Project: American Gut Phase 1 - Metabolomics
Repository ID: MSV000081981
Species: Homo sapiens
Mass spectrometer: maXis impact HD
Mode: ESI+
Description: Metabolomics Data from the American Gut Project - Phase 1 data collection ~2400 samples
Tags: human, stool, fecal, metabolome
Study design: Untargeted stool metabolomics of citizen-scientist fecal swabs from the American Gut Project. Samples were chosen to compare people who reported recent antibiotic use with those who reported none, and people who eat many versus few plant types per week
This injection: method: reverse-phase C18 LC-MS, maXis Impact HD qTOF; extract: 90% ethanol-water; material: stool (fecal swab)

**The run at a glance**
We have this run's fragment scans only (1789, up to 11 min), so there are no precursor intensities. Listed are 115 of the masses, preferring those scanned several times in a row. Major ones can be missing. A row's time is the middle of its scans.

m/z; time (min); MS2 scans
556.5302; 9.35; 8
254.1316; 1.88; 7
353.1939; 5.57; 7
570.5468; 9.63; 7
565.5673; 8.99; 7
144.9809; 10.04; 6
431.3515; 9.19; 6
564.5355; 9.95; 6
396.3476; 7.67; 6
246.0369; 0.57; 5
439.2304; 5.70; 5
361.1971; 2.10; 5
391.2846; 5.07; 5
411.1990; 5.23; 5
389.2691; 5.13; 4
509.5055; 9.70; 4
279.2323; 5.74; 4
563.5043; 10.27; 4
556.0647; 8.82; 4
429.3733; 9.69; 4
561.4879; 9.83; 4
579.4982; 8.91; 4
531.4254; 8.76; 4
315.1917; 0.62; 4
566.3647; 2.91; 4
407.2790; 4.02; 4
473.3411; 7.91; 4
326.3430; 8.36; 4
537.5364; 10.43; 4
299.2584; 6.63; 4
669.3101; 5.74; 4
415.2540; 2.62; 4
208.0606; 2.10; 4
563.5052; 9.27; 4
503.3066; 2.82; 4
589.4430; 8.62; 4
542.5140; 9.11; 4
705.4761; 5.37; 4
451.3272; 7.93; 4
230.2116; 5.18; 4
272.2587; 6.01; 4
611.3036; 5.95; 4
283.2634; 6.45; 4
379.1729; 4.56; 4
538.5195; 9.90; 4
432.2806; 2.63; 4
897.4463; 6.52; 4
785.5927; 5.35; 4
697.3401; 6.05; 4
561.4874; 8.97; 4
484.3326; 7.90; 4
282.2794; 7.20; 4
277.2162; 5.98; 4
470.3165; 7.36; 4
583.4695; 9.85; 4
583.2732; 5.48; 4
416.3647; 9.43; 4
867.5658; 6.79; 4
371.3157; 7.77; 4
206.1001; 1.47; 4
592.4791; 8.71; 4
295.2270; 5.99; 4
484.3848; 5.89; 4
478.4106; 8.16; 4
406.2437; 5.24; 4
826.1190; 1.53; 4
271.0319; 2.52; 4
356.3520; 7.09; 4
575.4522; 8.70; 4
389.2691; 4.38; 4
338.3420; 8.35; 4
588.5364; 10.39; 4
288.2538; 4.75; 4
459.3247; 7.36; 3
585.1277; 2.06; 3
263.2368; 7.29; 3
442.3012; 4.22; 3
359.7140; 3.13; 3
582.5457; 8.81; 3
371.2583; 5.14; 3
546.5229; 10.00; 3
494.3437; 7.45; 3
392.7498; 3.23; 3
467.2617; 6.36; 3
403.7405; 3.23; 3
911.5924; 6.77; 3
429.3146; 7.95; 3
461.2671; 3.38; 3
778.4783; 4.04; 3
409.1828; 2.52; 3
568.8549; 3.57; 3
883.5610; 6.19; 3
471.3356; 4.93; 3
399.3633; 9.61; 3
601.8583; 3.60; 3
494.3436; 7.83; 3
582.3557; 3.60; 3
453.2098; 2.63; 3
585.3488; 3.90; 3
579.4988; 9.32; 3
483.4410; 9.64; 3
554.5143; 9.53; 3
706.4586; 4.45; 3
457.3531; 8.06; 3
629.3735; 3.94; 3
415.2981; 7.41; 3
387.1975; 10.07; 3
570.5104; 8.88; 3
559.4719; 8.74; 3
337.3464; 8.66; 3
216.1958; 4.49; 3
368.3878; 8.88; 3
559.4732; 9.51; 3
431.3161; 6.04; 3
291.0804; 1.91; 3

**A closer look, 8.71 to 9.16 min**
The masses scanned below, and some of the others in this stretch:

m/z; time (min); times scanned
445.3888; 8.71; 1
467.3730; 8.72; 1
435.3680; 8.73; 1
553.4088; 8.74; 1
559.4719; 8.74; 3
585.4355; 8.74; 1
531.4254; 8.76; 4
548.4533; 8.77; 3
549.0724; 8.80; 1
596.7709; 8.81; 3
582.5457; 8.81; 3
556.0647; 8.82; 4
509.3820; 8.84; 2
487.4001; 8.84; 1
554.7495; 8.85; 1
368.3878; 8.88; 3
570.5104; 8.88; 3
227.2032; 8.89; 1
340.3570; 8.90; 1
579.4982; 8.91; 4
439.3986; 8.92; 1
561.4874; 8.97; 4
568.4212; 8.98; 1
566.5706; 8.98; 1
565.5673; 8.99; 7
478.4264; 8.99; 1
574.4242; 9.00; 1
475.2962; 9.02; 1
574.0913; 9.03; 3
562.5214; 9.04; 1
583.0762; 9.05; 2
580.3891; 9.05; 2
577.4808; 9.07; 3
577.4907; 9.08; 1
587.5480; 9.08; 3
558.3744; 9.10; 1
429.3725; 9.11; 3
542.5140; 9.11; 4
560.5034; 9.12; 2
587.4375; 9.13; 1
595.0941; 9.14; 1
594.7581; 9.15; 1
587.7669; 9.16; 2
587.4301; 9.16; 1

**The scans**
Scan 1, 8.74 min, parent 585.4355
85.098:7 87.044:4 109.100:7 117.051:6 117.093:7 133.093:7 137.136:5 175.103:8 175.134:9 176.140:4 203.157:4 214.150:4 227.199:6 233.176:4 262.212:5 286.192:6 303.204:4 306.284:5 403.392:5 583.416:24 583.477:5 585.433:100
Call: By mass alone: 109.100 C8H13+, 87.044 C4H7O2+.

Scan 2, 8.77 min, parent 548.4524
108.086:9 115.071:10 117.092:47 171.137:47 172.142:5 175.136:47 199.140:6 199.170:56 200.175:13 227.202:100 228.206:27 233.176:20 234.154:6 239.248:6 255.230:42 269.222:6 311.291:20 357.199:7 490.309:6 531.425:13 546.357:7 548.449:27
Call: The ion is C30H62NO7+. This scan alone may not settle the call.

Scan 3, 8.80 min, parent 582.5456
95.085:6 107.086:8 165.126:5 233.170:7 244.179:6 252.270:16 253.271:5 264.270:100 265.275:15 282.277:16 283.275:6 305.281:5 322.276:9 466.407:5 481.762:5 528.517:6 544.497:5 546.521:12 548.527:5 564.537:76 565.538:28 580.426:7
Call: The ion is C36H72NO4+. This scan alone may not settle the call.

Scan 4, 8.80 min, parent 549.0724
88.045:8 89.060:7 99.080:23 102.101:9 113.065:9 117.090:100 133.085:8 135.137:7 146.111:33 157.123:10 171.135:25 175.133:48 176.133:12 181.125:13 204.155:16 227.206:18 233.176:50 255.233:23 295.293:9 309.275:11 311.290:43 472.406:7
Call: By mass alone: 99.080 C6H11O+, 89.060 C4H9O2+.

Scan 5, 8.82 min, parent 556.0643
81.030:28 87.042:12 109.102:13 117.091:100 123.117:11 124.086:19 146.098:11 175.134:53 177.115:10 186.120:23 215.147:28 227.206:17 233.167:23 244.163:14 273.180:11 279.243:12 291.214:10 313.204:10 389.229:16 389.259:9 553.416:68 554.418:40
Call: By mass alone: 123.117 C9H15+, 117.091 C6H13O2+.

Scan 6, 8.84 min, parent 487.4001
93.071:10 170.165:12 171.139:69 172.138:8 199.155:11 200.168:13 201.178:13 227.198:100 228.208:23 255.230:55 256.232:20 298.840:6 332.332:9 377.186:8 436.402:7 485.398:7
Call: Tentative composition C28H55O6+. This scan alone may not settle the call.

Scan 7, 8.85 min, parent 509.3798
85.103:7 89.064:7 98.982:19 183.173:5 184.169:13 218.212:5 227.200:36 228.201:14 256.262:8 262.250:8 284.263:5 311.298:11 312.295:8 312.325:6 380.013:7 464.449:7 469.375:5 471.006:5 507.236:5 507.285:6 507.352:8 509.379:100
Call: Tentative composition C28H54NaO6+. Another ion of the same compound would help confirm this.

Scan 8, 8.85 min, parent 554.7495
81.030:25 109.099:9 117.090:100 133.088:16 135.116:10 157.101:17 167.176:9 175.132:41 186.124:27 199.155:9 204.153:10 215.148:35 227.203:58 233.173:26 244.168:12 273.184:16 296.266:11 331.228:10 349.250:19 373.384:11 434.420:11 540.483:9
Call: By mass alone: 157.101 C12H13+, 135.116 C10H15+.

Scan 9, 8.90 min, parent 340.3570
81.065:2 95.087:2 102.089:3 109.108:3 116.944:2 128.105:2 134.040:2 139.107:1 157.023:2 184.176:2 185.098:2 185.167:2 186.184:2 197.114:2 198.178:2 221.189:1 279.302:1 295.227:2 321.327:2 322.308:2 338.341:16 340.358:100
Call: Tentative composition C22H46NO+. This scan alone may not settle the call.

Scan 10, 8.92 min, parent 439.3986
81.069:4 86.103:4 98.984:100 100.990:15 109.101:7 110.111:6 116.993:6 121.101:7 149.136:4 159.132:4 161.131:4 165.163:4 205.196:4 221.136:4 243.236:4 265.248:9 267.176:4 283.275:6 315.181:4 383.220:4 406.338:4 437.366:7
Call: By mass alone: 121.101 C9H13+, 109.101 C8H13+.

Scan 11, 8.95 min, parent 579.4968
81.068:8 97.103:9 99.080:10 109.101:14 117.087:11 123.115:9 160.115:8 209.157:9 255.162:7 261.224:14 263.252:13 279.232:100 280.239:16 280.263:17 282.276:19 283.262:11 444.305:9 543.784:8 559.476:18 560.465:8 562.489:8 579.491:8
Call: Tentative composition C36H67O5+. This scan alone may not settle the call.

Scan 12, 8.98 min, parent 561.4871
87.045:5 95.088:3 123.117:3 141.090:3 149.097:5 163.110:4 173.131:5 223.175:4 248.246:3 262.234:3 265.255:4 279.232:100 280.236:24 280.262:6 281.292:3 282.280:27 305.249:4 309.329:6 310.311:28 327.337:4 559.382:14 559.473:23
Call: Tentative composition C36H65O4+. This scan alone may not settle the call.

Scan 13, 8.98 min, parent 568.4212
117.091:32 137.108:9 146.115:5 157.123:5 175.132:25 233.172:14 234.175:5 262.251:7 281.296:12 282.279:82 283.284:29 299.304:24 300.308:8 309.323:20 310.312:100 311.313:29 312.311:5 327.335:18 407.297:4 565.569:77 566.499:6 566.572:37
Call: By mass alone: 137.108 C8H13N2+, 117.091 C6H13O2+.

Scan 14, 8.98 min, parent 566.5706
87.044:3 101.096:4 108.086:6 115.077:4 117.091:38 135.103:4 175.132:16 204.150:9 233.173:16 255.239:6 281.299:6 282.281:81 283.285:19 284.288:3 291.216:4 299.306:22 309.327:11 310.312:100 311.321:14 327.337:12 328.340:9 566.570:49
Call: The ion is C36H73N2O2+. The selected precursor is its M+1 isotope peak.

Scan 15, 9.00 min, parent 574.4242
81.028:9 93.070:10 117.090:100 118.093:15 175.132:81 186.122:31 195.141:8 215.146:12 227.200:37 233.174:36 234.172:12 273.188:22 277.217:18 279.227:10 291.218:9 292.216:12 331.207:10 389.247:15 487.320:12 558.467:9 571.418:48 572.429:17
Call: By mass alone: 117.090 C6H13O2+, 93.070 C7H9+.

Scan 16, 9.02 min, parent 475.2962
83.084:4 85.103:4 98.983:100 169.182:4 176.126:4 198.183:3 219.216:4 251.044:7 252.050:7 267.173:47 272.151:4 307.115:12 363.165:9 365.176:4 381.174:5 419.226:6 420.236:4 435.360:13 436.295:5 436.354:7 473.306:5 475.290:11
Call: Tentative composition C28H44O4P+. This scan alone may not settle the call. Confidence 0.73.
Peaks:
- 475.290 C28H44O4P+ precursor
- 98.983 H4O4P+

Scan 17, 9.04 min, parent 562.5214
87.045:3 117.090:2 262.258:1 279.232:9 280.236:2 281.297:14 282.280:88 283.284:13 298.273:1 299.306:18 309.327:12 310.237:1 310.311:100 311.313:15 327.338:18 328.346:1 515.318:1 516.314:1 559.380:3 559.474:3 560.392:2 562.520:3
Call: The ion is C36H68NO3+. This scan alone may not settle the call.

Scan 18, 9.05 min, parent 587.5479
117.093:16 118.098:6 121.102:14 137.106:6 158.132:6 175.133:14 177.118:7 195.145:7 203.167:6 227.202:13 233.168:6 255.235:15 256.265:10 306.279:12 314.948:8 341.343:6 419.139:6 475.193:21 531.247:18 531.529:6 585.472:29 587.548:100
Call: Tentative composition C36H72N2NaO2+. Another ion of the same compound would help confirm this.

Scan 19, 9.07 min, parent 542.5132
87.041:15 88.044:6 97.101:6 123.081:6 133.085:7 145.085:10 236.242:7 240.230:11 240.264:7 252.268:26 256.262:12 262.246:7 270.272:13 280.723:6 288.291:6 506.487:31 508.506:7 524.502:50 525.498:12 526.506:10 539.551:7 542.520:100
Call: Mass differences fit H2O to 524.502. By mass alone: 133.085 C6H13O3+, 97.101 C7H13+.

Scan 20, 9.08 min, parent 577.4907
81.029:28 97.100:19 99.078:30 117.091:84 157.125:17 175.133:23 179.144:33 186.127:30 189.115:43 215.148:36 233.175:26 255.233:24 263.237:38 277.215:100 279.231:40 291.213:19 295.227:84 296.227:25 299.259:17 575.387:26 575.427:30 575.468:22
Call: By mass alone: 117.091 C6H13O2+.

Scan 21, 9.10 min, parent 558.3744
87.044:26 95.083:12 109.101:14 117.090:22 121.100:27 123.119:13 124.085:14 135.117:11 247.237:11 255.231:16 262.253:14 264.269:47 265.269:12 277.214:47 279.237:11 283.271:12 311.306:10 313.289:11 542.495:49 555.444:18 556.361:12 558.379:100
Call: By mass alone: 135.117 C10H15+, 121.100 C9H13+, 109.101 C8H13+, 87.044 C4H7O2+.

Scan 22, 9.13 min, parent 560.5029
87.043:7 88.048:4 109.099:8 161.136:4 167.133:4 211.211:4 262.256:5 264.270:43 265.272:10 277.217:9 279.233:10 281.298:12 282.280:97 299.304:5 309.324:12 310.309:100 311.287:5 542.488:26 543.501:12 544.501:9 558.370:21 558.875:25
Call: Tentative composition C36H66NO3+. This scan alone may not settle the call.

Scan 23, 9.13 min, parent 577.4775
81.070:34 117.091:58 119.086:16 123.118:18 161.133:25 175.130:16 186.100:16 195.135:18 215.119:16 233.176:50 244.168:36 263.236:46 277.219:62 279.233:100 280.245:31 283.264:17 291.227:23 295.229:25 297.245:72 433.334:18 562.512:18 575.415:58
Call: Tentative composition C34H66NaO5+. This scan alone may not settle the call.

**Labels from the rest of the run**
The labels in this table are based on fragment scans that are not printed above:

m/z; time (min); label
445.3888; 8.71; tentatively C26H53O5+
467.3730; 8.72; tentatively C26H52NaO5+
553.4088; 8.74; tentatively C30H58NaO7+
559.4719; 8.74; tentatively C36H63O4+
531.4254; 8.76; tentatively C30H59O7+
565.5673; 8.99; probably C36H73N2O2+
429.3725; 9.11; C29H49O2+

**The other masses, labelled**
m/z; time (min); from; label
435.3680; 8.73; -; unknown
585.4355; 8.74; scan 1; unknown
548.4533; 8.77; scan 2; probably C30H62NO7+
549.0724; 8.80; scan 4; unknown
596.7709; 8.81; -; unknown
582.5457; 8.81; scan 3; probably C36H72NO4+
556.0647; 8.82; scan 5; unknown
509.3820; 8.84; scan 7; tentatively C28H54NaO6+
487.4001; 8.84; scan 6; tentatively C28H55O6+
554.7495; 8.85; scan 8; unknown
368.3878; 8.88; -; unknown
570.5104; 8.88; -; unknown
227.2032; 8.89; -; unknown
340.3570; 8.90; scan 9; tentatively C22H46NO+
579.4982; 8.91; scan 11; tentatively C36H67O5+
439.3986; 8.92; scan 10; unknown
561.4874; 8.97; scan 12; tentatively C36H65O4+
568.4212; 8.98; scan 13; unknown
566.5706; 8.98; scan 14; perhaps an isotope peak of C36H73N2O2+
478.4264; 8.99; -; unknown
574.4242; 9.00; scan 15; unknown
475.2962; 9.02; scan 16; tentatively C28H44O4P+
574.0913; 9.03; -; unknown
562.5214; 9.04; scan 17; probably C36H68NO3+
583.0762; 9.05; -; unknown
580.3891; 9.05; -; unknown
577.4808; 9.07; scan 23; tentatively C34H66NaO5+
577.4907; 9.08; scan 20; unknown
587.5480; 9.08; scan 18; tentatively C36H72N2NaO2+
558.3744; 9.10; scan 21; unknown
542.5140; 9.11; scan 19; unknown
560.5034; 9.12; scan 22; tentatively C36H66NO3+
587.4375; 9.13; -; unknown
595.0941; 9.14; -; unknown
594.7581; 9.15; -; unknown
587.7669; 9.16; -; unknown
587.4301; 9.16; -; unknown